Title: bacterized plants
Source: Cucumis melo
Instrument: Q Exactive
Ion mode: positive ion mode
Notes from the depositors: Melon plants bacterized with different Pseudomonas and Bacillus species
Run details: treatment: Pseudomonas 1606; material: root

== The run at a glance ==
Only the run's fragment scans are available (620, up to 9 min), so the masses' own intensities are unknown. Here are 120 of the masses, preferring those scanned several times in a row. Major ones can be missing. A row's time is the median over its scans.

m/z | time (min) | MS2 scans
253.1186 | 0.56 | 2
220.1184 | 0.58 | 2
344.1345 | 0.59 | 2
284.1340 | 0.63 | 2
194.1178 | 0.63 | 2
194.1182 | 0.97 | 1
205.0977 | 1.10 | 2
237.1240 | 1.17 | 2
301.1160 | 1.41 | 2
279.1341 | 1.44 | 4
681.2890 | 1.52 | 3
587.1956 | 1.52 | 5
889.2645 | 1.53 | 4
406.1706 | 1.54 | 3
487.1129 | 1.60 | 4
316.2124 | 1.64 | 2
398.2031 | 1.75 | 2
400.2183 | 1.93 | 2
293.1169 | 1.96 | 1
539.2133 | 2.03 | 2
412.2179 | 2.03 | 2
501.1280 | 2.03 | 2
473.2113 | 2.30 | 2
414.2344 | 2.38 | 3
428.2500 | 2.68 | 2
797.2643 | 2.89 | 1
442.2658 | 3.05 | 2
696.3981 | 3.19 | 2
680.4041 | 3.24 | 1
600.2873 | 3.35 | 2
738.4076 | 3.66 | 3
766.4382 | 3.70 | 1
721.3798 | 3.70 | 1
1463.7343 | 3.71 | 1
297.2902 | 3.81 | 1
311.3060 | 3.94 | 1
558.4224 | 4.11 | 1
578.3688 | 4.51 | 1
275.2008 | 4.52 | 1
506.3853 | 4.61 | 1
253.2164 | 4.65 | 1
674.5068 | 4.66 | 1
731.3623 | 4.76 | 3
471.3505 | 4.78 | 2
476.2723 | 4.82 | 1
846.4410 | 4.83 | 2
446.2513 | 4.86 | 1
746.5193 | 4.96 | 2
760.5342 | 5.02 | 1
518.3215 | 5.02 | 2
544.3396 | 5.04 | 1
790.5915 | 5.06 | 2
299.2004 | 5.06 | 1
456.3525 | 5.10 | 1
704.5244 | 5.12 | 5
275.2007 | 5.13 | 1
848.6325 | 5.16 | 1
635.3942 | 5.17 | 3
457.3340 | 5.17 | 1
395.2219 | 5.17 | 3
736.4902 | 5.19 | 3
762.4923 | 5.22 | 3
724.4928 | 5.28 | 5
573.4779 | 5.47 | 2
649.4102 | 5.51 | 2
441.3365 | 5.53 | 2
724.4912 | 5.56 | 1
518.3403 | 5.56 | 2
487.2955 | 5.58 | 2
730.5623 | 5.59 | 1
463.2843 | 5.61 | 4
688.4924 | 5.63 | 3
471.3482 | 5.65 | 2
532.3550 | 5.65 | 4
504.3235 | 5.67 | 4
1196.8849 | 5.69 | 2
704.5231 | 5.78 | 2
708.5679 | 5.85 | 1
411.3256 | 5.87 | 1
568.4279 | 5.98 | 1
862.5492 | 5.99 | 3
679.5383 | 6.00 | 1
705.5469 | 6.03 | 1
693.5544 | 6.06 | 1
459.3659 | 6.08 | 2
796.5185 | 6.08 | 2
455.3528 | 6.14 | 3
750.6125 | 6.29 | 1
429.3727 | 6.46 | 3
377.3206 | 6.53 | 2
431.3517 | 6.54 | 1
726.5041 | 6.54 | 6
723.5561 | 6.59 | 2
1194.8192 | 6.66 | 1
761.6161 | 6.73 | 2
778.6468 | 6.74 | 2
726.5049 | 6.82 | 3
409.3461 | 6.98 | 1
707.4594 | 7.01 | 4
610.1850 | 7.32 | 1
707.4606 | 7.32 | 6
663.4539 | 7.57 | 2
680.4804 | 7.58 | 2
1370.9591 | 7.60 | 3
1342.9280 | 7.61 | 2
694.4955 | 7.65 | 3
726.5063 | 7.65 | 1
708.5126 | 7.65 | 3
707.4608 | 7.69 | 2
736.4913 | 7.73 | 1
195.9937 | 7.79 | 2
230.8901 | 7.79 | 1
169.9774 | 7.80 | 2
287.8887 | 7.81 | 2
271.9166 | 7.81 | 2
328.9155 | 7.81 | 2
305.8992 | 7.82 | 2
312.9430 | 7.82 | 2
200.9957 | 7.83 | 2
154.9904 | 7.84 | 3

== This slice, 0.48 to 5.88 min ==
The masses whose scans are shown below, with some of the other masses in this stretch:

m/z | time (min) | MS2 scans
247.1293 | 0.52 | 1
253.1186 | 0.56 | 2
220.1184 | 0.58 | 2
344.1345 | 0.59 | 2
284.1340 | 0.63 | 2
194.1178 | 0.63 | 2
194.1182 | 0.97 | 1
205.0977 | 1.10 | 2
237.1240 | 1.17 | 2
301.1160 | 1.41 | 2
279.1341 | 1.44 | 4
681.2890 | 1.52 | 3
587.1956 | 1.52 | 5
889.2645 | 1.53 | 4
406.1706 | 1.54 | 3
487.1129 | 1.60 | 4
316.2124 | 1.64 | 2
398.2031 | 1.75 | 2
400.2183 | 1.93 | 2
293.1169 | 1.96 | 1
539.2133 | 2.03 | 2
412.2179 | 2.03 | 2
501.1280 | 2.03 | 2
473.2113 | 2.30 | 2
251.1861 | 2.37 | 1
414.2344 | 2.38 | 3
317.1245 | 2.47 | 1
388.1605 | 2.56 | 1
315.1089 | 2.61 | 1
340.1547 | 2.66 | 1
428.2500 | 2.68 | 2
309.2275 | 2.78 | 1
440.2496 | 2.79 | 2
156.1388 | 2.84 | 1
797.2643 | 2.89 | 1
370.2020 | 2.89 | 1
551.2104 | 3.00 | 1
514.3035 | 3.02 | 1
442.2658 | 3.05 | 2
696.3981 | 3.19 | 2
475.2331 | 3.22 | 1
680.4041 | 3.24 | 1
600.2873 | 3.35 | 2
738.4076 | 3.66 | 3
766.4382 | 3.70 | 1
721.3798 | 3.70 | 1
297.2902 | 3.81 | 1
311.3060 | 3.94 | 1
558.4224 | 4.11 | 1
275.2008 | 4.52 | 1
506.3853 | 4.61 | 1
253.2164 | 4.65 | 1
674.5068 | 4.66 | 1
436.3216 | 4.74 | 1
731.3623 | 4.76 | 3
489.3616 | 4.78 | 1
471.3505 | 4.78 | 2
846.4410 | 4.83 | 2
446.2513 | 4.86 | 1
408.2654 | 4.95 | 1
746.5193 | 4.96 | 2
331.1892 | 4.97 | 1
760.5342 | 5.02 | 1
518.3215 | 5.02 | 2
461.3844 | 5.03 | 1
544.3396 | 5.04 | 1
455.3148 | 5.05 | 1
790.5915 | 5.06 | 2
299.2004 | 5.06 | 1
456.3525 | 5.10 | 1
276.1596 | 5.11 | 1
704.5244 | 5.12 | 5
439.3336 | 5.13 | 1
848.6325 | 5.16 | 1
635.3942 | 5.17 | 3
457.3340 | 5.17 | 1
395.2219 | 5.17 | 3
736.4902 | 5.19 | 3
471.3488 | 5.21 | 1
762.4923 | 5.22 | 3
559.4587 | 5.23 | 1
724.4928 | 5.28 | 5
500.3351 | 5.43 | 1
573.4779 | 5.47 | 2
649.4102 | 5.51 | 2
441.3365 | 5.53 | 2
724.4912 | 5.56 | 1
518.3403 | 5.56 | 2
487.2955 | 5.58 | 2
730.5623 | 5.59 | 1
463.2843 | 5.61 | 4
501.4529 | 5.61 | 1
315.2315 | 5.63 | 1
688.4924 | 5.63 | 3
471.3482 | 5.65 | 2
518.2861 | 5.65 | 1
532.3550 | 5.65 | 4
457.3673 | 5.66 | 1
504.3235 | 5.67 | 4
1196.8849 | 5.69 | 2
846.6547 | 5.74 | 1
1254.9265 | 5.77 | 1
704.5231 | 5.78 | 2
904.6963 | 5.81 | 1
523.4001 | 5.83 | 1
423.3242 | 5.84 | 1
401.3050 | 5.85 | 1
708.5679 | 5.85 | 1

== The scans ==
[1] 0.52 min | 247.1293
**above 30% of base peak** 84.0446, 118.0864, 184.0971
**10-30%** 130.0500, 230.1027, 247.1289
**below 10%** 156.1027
[M+H]+ of C10H18N2O5, probably gamma-glutamylvaline, CC(C)C(NC(=O)CCC(N)C(=O)O)C(=O)O. Likely class: Carboxylic acids and derivatives.
Structure candidates for C10H18N2O5 [M+H]+, most likely first: gamma-glutamylvaline, CC(C)C(NC(=O)CCC(N)C(=O)O)C(=O)O, p=72%; 2-amino-5-[[(1S)-1-carboxybutyl]amino]-5-oxopentanoic acid, CCCC(NC(=O)CCC(N)C(=O)O)C(=O)O, p=8%; none of these, p=20%
Fragment ions: m/z 84.0446 C4H6NO+; m/z 118.0864 C5H12NO2+ (*NC(C(=O)O)C(C)C); m/z 130.0500 C5H8NO3+ (*C(=O)CCC(N)C(=O)O); m/z 156.1027 C8H14NO2+ (C2H5NO3 lost); m/z 184.0971 C9H14NO3+ (CH5NO2 lost); m/z 230.1027 C10H16NO5+ (NH3 lost); m/z 247.1289 precursor

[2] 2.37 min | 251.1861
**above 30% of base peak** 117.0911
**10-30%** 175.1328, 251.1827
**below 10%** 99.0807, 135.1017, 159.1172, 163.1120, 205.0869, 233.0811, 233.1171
The ion is C12H27O5+. Likely class: Organooxygen compounds. May be an in-source fragment.
Fragment ions: m/z 99.0807 C6H11O+; m/z 117.0911 C6H13O2+; m/z 135.1017 C6H15O3+; m/z 163.1120 C11H15O+; m/z 175.1328 C9H19O3+ (C3H8O2 lost); m/z 251.1827 precursor

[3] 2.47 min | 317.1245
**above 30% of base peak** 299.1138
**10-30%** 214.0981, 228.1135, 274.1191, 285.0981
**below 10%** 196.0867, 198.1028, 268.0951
Ion C15H17N4O4+, likely [M+H]+ of C15H16N4O4; structure open. Likely class: Pteridines and derivatives.
Fragment ions: m/z 196.0867 C12H10N3+; m/z 198.1028 C12H12N3+; m/z 214.0981 C12H12N3O+; m/z 228.1135 C13H14N3O+ (C2H3NO3 lost); m/z 274.1191 C14H16N3O3+ (HNCO lost); m/z 285.0981 C14H13N4O3+ (CH4O lost); m/z 299.1138 C15H15N4O3+ (H2O lost)

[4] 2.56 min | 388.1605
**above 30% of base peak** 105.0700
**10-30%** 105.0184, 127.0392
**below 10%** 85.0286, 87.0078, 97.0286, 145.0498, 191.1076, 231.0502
Ion C17H26NO9+, likely [M+NH4]+ of C17H22O9; structure open.
Structure candidates for C17H22O9 [M+NH4]+, most likely first: CC(OC1OC(COC(=O)CC(=O)O)C(O)C(O)C1O)c1ccccc1 (in silico), p=19%; O=C(O)CC(=O)OCC1OC(OCCc2ccccc2)C(O)C(O)C1O (in silico), p=3%; none of these, p=78%
Fragment ions: m/z 85.0286 C4H5O2+; m/z 87.0078 C3H3O3+; m/z 97.0286 C5H5O2+; m/z 105.0184 C3H5O4+; m/z 105.0700 C8H9+; m/z 127.0392 C6H7O3+; m/z 145.0498 C6H9O4+; m/z 191.1076 C12H15O2+; m/z 231.0502 C9H11O7+

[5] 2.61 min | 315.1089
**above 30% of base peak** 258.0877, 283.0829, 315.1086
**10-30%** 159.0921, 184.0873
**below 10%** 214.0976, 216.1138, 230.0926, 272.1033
Ion C15H15N4O4+, likely [M+H]+ of C15H14N4O4; structure open. Likely class: Pteridines and derivatives.
Fragment ions: m/z 159.0921 C10H11N2+; m/z 184.0873 C11H10N3+; m/z 214.0976 C12H12N3O+; m/z 216.1138 C12H14N3O+ (C3HNO3 lost); m/z 230.0926 C12H12N3O2+ (C3H3NO2 lost); m/z 258.0877 C13H12N3O3+ (C2H3NO lost); m/z 272.1033 C14H14N3O3+ (HNCO lost); m/z 283.0829 C14H11N4O3+ (CH4O lost); m/z 315.1086 precursor

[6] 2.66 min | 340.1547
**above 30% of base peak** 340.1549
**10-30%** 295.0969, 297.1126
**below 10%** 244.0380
The ion is C20H22NO4+.
Fragment ions: m/z 295.0969 C18H15O4+ (C2H7N lost); m/z 297.1126 C18H17O4+ (C2H5N lost); m/z 340.1549 precursor

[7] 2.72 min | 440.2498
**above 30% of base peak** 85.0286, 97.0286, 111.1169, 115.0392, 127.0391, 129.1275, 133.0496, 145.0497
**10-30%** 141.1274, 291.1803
Ion C19H38NO10+, likely [M+NH4]+ of C19H34O10; structure open. Likely class: Fatty Acyls.
Fragment ions: m/z 85.0286 C4H5O2+; m/z 97.0286 C5H5O2+; m/z 111.1169 C8H15+; m/z 115.0392 C5H7O3+; m/z 127.0391 C6H7O3+; m/z 129.1275 C8H17O+; m/z 133.0496 C5H9O4+; m/z 141.1274 C9H17O+; m/z 145.0497 C6H9O4+; m/z 291.1803 C14H27O6+

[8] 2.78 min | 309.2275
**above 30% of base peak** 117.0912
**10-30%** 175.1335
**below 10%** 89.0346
Ion C15H33O6+, likely [M+H]+ of C15H32O6; structure open. Likely class: Organooxygen compounds.
Structure candidates for C15H32O6 [M+H]+, most likely first: PPG (5), CC(O)COC(C)COC(C)COC(C)COC(C)CO, p=20%; OCCCOCCCOCCCOCCCOCCCO, p=10%; CC(O)COCC(C)OC(C)COCC(C)OC(C)CO, p=8%; CC(O)COC(C)COCC(C)OCC(C)OCC(C)O, p=5%; CC(O)COCC(C)OCC(C)OCC(C)OCC(C)O (in silico), p=3%; none of these, p=54%
Fragment ions: m/z 117.0912 C6H13O2+; m/z 175.1335 C9H19O3+

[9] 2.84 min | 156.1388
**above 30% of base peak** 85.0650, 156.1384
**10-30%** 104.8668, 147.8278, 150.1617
The ion is C9H18NO+.
Fragment ions: m/z 85.0650 C5H9O+ (C4H9N lost); m/z 156.1384 precursor

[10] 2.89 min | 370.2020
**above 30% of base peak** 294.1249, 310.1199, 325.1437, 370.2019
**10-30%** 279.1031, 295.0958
Ion C22H28NO4+, likely [M]+ of C22H28NO4; structure open.
Structure candidates, most likely first: COc1cc2ccc3c(CCN(C)C)cc(OC)c(OC)c3c2cc1OC as [M+H]+, p=18%; N-Methylglaucine, COc1cc2c(cc1OC)-c1c(OC)c(OC)cc3c1C(C2)[N+](C)(C)CC3 as [M]+, p=16%; O,O'-Dimethylmagnoflorine, COc1ccc2c(c1OC)-c1c(OC)c(OC)cc3c1C(C2)[N+](C)(C)CC3 as [M]+, p=13%; none of these, p=53%
Fragment ions: m/z 294.1249 C19H18O3+•; m/z 310.1199 C19H18O4+•; m/z 325.1437 C20H21O4+ (C2H7N lost); m/z 370.2019 precursor

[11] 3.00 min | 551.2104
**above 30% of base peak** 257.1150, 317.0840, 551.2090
The ion is C25H36NaO12+.
Fragment ions: m/z 257.1150 C14H18NaO3+; m/z 317.0840 C11H18NaO9+; m/z 551.2090 precursor

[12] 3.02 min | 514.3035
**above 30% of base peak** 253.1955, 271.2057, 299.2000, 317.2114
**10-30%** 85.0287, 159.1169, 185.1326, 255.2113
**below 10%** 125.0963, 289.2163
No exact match. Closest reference: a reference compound, CC1(CCOC2OC(CO)C(O)C(O)C2O)CCC23OC2(C1)C(O)CC1C(C)(C(=O)O)CCCC13C ([M+NH4]+ 532.3116), shifted by -18.0106 (-H2O). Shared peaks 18, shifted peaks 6. Ion formula C26H44NO9+. Treat the relationship as a lead only.
Fragment ions: m/z 85.0287 C4H5O2+; m/z 125.0963 C8H13O+; m/z 159.1169 C12H15+; m/z 185.1326 C14H17+; m/z 253.1955 C19H25+; m/z 255.2113 C19H27+; m/z 271.2057 C19H27O+; m/z 289.2163 C19H29O2+; m/z 317.2114 C20H29O3+

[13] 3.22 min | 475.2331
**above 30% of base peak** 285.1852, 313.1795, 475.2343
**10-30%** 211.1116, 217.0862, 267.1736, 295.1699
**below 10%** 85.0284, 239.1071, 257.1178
The ion is C26H35O8+.
Fragment ions: m/z 85.0284 C4H5O2+; m/z 211.1116 C15H15O+; m/z 217.0862 C13H13O3+; m/z 239.1071 C16H15O2+; m/z 257.1178 C16H17O3+; m/z 267.1736 C19H23O+; m/z 285.1852 C19H25O2+; m/z 295.1699 C20H23O2+; m/z 313.1795 C20H25O3+; m/z 475.2343 precursor

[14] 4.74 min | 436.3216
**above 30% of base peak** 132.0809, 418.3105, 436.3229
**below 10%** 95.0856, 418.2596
Ion C29H42NO2+, likely [M+H]+ of C29H41NO2; structure open.
Structure candidates for C29H41NO2 [M+H]+, most likely first: CC(=O)C1C(c2ccc(N(C)C)cc2)CC2C3CC=C4CC(O)CCC4(C)C3CCC21C, p=12%; CN(C)c1ccc(C2CC3(C)C(CCC3(O)C=CCO)C3CCC4=CCCCC4C23)cc1, p=5%; none of these, p=83%
Fragment ions: m/z 95.0856 C7H11+; m/z 132.0809 C9H10N+; m/z 418.3105 C29H40NO+ (H2O lost); m/z 436.3229 precursor

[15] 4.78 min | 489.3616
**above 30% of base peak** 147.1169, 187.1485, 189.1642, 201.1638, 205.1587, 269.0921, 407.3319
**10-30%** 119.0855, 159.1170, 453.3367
The ion is C30H49O5+. Likely class: Prenol lipids.
Fragment ions: m/z 119.0855 C9H11+; m/z 147.1169 C11H15+; m/z 159.1170 C12H15+; m/z 187.1485 C14H19+; m/z 189.1642 C14H21+; m/z 201.1638 C15H21+; m/z 205.1587 C14H21O+; m/z 407.3319 C29H43O+; m/z 453.3367 C30H45O3+ (2 H2O lost)

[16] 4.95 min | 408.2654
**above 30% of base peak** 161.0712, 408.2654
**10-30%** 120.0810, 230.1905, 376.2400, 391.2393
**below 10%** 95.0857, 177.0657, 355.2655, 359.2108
The ion is C25H34N3O2+. Likely class: Oxanes.
Fragment ions: m/z 95.0857 C7H11+; m/z 120.0810 C8H10N+; m/z 161.0712 C9H9N2O+; m/z 177.0657 C9H9N2O2+; m/z 230.1905 C16H24N+; m/z 359.2108 C24H27N2O+; m/z 376.2400 C24H30N3O+ (CH4O lost); m/z 391.2393 C25H31N2O2+ (NH3 lost); m/z 408.2654 precursor

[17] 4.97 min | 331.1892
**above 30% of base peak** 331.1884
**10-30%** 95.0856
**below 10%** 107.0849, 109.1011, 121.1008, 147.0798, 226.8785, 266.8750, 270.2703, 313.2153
Low-mass fragments fit 121.1008 C9H13+, 109.1011 C8H13+, 107.0849 C8H11+, 95.0856 C7H11+.

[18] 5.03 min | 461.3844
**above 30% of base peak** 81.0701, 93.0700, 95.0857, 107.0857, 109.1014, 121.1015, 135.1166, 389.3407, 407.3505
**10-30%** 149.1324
Ion C26H53O6+, likely [M+H]+ of C26H52O6; structure open.
Structure candidates for C26H52O6 [M+H]+, most likely first: 2,16,17,21-tetrahydroxyhexacosanoic acid, CCCCCC(O)CCCC(O)C(O)CCCCCCCCCCCCCC(O)C(=O)O, p=11%; [1,2,2,3,3-pentakis(hydroxymethyl)cycloicosyl]methanol, OCC1(CO)CCCCCCCCCCCCCCCCCC(CO)(CO)C1(CO)CO, p=3%; none of these, p=86%
Fragment ions: m/z 81.0701 C6H9+; m/z 93.0700 C7H9+; m/z 95.0857 C7H11+; m/z 107.0857 C8H11+; m/z 109.1014 C8H13+; m/z 121.1015 C9H13+; m/z 135.1166 C10H15+; m/z 149.1324 C11H17+; m/z 389.3407 C26H45O2+; m/z 407.3505 C26H47O3+ (3 H2O lost)

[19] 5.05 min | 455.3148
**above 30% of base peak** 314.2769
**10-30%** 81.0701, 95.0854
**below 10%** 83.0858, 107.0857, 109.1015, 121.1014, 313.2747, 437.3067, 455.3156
Best ion formula, uncertain: C29H43O4+. This scan alone may not settle the call. Much of the strong signal is not assigned to this ion.

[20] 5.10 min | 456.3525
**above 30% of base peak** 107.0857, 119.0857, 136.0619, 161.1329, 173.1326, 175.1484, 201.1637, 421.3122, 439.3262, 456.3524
Mass differences fit NH3 to 439.3262. Low-mass fragments fit 173.1326 C13H17+, 161.1329 C12H17+, 119.0857 C9H11+, 107.0857 C8H11+. Formula candidates: C26H50NO3S+ 0.31.

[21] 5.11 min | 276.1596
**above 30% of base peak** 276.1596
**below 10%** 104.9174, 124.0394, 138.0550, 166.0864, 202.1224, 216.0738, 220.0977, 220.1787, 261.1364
The ion is C16H22NO3+.
Fragment ions: m/z 124.0394 C6H6NO2+; m/z 138.0550 C7H8NO2+; m/z 166.0864 C9H12NO2+; m/z 202.1224 C13H16NO+ (C3H6O2 lost); m/z 220.0977 C12H14NO3+ (C4H8 lost); m/z 261.1364 C15H19NO3+•; m/z 276.1596 precursor

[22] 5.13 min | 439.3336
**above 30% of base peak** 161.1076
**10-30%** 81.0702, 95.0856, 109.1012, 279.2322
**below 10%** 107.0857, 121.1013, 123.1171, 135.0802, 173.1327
Best ion formula, uncertain: C28H43N2O2+.
Fragment ions: m/z 81.0702 C6H9+; m/z 95.0856 C7H11+; m/z 107.0857 C8H11+; m/z 109.1012 C8H13+; m/z 121.1013 C9H13+; m/z 123.1171 C9H15+; m/z 135.0802 C9H11O+; m/z 161.1076 C10H13N2+; m/z 173.1327 C13H17+; m/z 279.2322 C18H31O2+

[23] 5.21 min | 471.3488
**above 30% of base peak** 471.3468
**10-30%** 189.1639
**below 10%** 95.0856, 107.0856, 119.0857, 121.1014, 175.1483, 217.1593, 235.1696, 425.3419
C30H46O4, [M+H]+: enoxolone or an isomer (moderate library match). C1CC2(C)C(=CC(=O)C3C4(C)CCC(O)C(C)(C)C4CCC32C)C2CC(C)(C(=O)O)CCC12C Could also be CC1(C(=O)O)CCC2(C)CCC3(C)C(=C2C1)CC(=O)C1C2(C)CCC(O)C(C)(C)C2CCC13C.
Fragment ions: m/z 95.0856 C7H11+; m/z 107.0856 C8H11+; m/z 119.0857 C9H11+; m/z 121.1014 C9H13+; m/z 175.1483 C13H19+; m/z 189.1639 C14H21+; m/z 217.1593 C15H21O+; m/z 235.1696 C15H23O2+; m/z 425.3419 C29H45O2+ (CH2O2 lost); m/z 471.3468 precursor

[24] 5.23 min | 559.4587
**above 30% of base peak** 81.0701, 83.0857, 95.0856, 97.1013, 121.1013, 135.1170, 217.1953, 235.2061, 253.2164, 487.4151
Ion C32H63O7+, likely [M+H]+ of C32H62O7; structure open.
Structure candidates for C32H62O7 [M+H]+, most likely first: O=C(O)CCCCCCCCC(O)CCCCCCOC(=O)CCCCCCCCC(O)CCCCCCO, p=17%; O=C(O)CCCCCCCCC(CCCCCCO)OC(=O)CCCCCCCCC(O)CCCCCCO, p=6%; none of these, p=77%
Fragment ions: m/z 81.0701 C6H9+; m/z 83.0857 C6H11+; m/z 95.0856 C7H11+; m/z 97.1013 C7H13+; m/z 121.1013 C9H13+; m/z 135.1170 C10H15+; m/z 217.1953 C16H25+; m/z 235.2061 C16H27O+; m/z 253.2164 C16H29O2+; m/z 487.4151 C32H55O3+

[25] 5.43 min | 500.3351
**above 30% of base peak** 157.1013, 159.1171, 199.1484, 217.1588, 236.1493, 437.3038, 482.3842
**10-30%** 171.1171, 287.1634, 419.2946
Low-mass fragments fit 171.1171 C13H15+, 159.1171 C12H15+, 157.1013 C12H13+. Formula candidates: C30H46NO5+ 0.37.

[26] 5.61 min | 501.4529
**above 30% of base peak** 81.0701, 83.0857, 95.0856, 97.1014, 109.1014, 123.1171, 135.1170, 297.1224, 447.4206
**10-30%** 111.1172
Ion C30H61O5+, likely [M+H]+ of C30H60O5; structure open.
Structure candidates for C30H60O5 [M+H]+, most likely first: 15,28,30-trihydroxytriacontanoic acid, O=C(O)CCCCCCCCCCCCCC(O)CCCCCCCCCCCCC(O)CCO, p=6%; 2-[2,2,3,3-tetrakis(2-hydroxyethyl)cycloicosyl]ethanol, OCCC1CCCCCCCCCCCCCCCCCC(CCO)(CCO)C1(CCO)CCO, p=4%; none of these, p=90%
Fragment ions: m/z 81.0701 C6H9+; m/z 83.0857 C6H11+; m/z 95.0856 C7H11+; m/z 97.1014 C7H13+; m/z 109.1014 C8H13+; m/z 111.1172 C8H15+; m/z 123.1171 C9H15+; m/z 135.1170 C10H15+; m/z 447.4206 C30H55O2+ (3 H2O lost)

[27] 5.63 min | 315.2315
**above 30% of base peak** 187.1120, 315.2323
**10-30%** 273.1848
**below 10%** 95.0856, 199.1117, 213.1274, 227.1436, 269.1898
The ion is C21H31O2+. Likely class: Prenol lipids.
Fragment ions: m/z 95.0856 C7H11+; m/z 187.1120 C13H15O+; m/z 199.1117 C14H15O+; m/z 213.1274 C15H17O+; m/z 227.1436 C16H19O+ (C5H12O lost); m/z 269.1898 C19H25O+ (C2H6O lost); m/z 273.1848 C18H25O2+ (C3H6 lost); m/z 315.2323 precursor

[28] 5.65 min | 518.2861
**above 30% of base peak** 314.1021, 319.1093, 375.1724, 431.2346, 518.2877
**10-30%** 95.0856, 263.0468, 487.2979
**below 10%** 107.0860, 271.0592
Low-mass fragments fit 107.0860 C8H11+, 95.0856 C7H11+.

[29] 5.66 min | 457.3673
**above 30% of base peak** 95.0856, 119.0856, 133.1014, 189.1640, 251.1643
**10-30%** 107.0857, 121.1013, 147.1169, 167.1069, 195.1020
[M+H]+ of C30H48O3; probably Ursolic acid, CC1CCC2(C(=O)O)CCC3(C)C(=CCC4C5(C)CCC(O)C(C)(C)C5CCC43C)C2C1C or a near isomer.
Fragment ions: m/z 95.0856 C7H11+; m/z 107.0857 C8H11+; m/z 119.0856 C9H11+; m/z 121.1013 C9H13+; m/z 133.1014 C10H13+; m/z 147.1169 C11H15+; m/z 167.1069 C10H15O2+; m/z 189.1640 C14H21+; m/z 195.1020 C11H15O3+; m/z 251.1643 C15H23O3+

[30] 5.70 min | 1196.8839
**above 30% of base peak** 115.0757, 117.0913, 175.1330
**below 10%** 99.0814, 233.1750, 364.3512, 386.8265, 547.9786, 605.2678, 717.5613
Ion C60H126NO21+, likely [M+NH4]+ of C60H122O21; structure open.
Structure candidates for C60H122O21 [M+NH4]+, most likely first: CC(O)COC(C)COC(C)COC(C)COC(C)COC(C)COC(C)COC(C)COC(C)COC(C)COC(C)COC(C)COC(C)COC(C)COC(C)COC(C)COC(C)COC(C)COC(C)COC(C)CO, p=48%; none of these, p=52%
Fragment ions: m/z 99.0814 C6H11O+; m/z 115.0757 C6H11O2+; m/z 117.0913 C6H13O2+; m/z 175.1330 C9H19O3+; m/z 233.1750 C12H25O4+

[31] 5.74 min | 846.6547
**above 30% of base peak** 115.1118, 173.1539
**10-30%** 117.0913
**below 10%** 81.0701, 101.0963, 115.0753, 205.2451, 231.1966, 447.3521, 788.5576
Ion C43H92NO14+, likely [M+NH4]+ of C43H88O14; structure open. Likely class: Organooxygen compounds.
Structure candidates for C43H88O14 [M+NH4]+, most likely first: CCCCOCC(C)OCC(C)OCC(C)OCC(C)OCC(C)OCC(C)OCC(C)OCC(C)OCC(C)OCC(C)OCC(C)OCC(C)OCC(C)O (in silico), p=17%; CCCCOC(C)COC(C)COC(C)COC(C)COC(C)COC(C)COC(C)COC(C)COC(C)COC(C)COC(C)COC(C)COC(C)CO, p=9%; none of these, p=74%
Fragment ions: m/z 81.0701 C6H9+; m/z 101.0963 C6H13O+; m/z 115.0753 C6H11O2+; m/z 115.1118 C7H15O+; m/z 117.0913 C6H13O2+; m/z 173.1539 C10H21O2+; m/z 231.1966 C13H27O3+

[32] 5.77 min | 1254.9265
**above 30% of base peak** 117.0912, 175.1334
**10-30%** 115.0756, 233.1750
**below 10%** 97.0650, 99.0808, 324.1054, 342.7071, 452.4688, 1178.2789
[M+NH4]+ of C63H128O22, probably CC(O)COC(C)COC(C)COC(C)COC(C)COC(C)COC(C)COC(C)COC(C)COC(C)COC(C)COC(C)COC(C)COC(C)COC(C)COC(C)COC(C)COC(C)COC(C)COC(C)COC(C)CO.
Structure candidates for C63H128O22 [M+NH4]+, most likely first: CC(O)COC(C)COC(C)COC(C)COC(C)COC(C)COC(C)COC(C)COC(C)COC(C)COC(C)COC(C)COC(C)COC(C)COC(C)COC(C)COC(C)COC(C)COC(C)COC(C)COC(C)CO, p=75%; none of these, p=25%
Fragment ions: m/z 97.0650 C6H9O+; m/z 99.0808 C6H11O+; m/z 115.0756 C6H11O2+; m/z 117.0912 C6H13O2+; m/z 175.1334 C9H19O3+; m/z 233.1750 C12H25O4+

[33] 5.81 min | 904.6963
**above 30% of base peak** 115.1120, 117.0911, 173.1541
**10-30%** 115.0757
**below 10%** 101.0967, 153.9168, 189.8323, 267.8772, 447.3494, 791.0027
Best ion formula, uncertain: C46H98NO15+.
Structure candidates for C46H94O15 [M+NH4]+, most likely first: CCCCOCC(C)OCC(C)OCC(C)OCC(C)OCC(C)OCC(C)OCC(C)OCC(C)OCC(C)OCC(C)OCC(C)OCC(C)OCC(C)OCC(C)O, p=43%; CCCCOC(C)COC(C)COC(C)COC(C)COC(C)COC(C)COC(C)COC(C)COC(C)COC(C)COC(C)COC(C)COC(C)COC(C)CO, p=9%; none of these, p=48%
Fragment ions: m/z 101.0967 C6H13O+; m/z 115.0757 C6H11O2+; m/z 115.1120 C7H15O+; m/z 117.0911 C6H13O2+; m/z 173.1541 C10H21O2+

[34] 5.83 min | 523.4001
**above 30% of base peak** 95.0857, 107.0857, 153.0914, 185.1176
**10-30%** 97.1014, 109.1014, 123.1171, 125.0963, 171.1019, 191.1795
C31H55O6+ fits the precursor's mass; [M+H]+ of C31H54O6. Structure not assigned.
Fragment ions: m/z 95.0857 C7H11+; m/z 97.1014 C7H13+; m/z 107.0857 C8H11+; m/z 109.1014 C8H13+; m/z 123.1171 C9H15+; m/z 125.0963 C8H13O+; m/z 153.0914 C9H13O2+; m/z 171.1019 C9H15O3+; m/z 185.1176 C10H17O3+; m/z 191.1795 C14H23+

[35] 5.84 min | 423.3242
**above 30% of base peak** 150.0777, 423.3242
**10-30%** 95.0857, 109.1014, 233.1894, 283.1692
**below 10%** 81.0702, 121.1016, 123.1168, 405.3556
Best ion formula, uncertain: C29H43O2+. This scan alone may not settle the call.
Fragment ions: m/z 81.0702 C6H9+; m/z 95.0857 C7H11+; m/z 109.1014 C8H13+; m/z 121.1016 C9H13+; m/z 123.1168 C9H15+; m/z 233.1894 C16H25O+; m/z 283.1692 C19H23O2+; m/z 423.3242 precursor

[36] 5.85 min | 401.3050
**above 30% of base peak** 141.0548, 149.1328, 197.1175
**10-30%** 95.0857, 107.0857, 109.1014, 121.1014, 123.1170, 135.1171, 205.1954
The ion is C26H41O3+. Likely class: Prenol lipids.
Fragment ions: m/z 95.0857 C7H11+; m/z 107.0857 C8H11+; m/z 109.1014 C8H13+; m/z 121.1014 C9H13+; m/z 123.1170 C9H15+; m/z 135.1171 C10H15+; m/z 141.0548 C7H9O3+; m/z 149.1328 C11H17+; m/z 197.1175 C11H17O3+; m/z 205.1954 C15H25+

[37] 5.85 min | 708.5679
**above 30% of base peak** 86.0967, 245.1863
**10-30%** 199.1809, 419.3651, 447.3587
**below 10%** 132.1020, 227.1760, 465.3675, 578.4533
Low-mass fragments fit 86.0967 C5H12N+. Often a marker: 86.0967 (leucine or isoleucine immonium); isomers are possible. Formula candidates: C44H74N3O4+ 0.15.

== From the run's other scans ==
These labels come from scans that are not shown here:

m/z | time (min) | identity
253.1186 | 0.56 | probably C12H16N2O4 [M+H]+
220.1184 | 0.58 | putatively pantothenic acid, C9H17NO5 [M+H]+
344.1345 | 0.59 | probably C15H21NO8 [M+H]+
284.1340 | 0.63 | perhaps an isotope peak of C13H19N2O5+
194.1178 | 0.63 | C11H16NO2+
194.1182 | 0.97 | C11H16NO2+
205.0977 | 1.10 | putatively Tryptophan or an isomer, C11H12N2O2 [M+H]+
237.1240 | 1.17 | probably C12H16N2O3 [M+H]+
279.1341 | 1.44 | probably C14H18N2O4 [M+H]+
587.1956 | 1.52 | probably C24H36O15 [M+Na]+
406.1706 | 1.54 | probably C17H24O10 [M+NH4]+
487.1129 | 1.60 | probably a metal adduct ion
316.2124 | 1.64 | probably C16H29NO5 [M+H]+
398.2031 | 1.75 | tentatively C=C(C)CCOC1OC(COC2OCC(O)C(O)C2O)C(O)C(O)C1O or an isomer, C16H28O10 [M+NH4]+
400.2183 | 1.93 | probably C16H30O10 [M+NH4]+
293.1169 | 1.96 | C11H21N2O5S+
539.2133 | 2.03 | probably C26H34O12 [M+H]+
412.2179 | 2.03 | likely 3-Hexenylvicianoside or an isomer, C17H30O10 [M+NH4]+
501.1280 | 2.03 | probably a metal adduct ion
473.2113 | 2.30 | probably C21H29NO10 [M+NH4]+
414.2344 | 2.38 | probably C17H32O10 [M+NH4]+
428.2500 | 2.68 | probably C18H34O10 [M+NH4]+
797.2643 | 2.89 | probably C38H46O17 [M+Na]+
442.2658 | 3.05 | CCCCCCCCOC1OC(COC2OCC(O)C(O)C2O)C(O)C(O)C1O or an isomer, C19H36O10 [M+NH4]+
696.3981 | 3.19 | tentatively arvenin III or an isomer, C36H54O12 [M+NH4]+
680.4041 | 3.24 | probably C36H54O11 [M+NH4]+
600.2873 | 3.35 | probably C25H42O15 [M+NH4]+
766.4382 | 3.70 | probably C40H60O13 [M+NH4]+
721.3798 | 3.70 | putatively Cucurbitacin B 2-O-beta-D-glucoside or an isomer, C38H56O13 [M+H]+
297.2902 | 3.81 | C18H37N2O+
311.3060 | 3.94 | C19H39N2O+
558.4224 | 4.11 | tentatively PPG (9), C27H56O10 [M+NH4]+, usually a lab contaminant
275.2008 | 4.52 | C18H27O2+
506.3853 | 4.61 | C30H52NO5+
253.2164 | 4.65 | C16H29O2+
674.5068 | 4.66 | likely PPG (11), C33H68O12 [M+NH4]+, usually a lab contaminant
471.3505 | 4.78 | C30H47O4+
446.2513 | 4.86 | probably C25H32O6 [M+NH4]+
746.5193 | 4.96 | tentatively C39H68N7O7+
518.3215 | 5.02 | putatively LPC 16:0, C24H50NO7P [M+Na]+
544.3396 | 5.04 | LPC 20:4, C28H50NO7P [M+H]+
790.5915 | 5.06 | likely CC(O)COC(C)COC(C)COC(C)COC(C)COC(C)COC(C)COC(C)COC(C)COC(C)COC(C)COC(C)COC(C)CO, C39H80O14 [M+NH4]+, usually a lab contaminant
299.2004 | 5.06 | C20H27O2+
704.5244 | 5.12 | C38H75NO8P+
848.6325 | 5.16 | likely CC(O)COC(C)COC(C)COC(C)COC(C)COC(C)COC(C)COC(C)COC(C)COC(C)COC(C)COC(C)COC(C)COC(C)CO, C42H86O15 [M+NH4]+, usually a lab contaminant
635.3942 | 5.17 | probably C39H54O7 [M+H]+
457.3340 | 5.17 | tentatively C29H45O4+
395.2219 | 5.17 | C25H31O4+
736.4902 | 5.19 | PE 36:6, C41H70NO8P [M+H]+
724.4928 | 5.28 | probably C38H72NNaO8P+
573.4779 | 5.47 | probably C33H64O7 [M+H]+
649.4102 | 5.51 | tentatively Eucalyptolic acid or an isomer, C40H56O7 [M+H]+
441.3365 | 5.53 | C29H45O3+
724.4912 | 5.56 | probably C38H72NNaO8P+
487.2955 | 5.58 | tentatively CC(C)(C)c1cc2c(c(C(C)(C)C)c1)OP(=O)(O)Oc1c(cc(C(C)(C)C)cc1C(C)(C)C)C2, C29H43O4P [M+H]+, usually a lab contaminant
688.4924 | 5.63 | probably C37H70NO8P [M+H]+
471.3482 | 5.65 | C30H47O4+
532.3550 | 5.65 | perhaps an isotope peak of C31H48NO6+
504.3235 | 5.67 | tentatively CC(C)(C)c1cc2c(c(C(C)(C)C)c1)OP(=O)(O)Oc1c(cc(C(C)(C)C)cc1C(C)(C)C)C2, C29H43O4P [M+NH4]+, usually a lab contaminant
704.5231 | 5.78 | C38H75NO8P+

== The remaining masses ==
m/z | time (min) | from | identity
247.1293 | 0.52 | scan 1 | likely gamma-glutamylvaline, C10H18N2O5 [M+H]+
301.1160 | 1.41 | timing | probably [M+Na]+ of the molecule that gives 279.1341 (C14H18N2O4)
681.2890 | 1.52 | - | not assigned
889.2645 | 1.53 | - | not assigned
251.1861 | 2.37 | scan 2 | C12H27O5+
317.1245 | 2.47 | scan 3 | probably C15H16N4O4 [M+H]+
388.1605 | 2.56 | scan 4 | probably C17H22O9 [M+NH4]+
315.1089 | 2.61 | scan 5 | probably C15H14N4O4 [M+H]+
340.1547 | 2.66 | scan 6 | C20H22NO4+
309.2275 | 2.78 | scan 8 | probably C15H32O6 [M+H]+
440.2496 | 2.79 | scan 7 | probably C19H34O10 [M+NH4]+
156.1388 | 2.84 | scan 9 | C9H18NO+
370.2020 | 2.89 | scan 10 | probably C22H28NO4 [M]+
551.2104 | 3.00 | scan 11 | C25H36NaO12+
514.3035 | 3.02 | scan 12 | C26H44NO9+
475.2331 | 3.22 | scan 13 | C26H35O8+
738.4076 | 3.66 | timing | probably [M+NH4]+ of the molecule that gives 721.3798 (putatively Cucurbitacin B 2-O-beta-D-glucoside or an isomer)
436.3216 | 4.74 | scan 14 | probably C29H41NO2 [M+H]+
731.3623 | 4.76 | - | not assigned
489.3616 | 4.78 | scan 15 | C30H49O5+
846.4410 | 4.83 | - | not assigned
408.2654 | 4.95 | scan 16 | C25H34N3O2+
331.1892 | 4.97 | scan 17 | not assigned
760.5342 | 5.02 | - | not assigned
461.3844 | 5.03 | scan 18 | probably C26H52O6 [M+H]+
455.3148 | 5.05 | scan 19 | tentatively C29H43O4+ (the spectrum may be mixed)
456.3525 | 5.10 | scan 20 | not assigned
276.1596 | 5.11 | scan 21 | C16H22NO3+
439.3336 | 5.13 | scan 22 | tentatively C28H43N2O2+
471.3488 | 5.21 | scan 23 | tentatively enoxolone or an isomer, C30H46O4 [M+H]+
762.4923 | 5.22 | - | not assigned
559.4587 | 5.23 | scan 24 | probably C32H62O7 [M+H]+
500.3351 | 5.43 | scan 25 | not assigned
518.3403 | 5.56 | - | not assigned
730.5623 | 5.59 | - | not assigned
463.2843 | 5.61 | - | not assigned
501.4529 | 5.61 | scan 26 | probably C30H60O5 [M+H]+
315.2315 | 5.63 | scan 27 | C21H31O2+
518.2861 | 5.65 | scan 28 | not assigned
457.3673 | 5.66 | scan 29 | likely Ursolic acid or an isomer, C30H48O3 [M+H]+
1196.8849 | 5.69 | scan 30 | probably C60H122O21 [M+NH4]+
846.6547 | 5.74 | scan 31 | probably C43H88O14 [M+NH4]+
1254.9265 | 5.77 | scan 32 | likely CC(O)COC(C)COC(C)COC(C)COC(C)COC(C)COC(C)COC(C)COC(C)COC(C)COC(C)COC(C)COC(C)COC(C)COC(C)COC(C)COC(C)COC(C)COC(C)COC(C)COC(C)CO, C63H128O22 [M+NH4]+, usually a lab contaminant
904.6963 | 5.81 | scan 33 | tentatively C46H98NO15+
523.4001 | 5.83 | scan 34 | probably C31H54O6 [M+H]+
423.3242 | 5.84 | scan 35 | tentatively C29H43O2+
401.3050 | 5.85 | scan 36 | C26H41O3+
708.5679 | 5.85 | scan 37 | not assigned

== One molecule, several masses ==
- At 1.44 min, 2 masses probably come from one molecule, C14H18N2O4: 279.1341 [M+H]+ and 301.1160 [M+Na]+.
- At 3.70 min, 2 masses probably come from one molecule, putatively Cucurbitacin B 2-O-beta-D-glucoside or an isomer (C38H56O13): 721.3798 [M+H]+ and 738.4076 [M+NH4]+.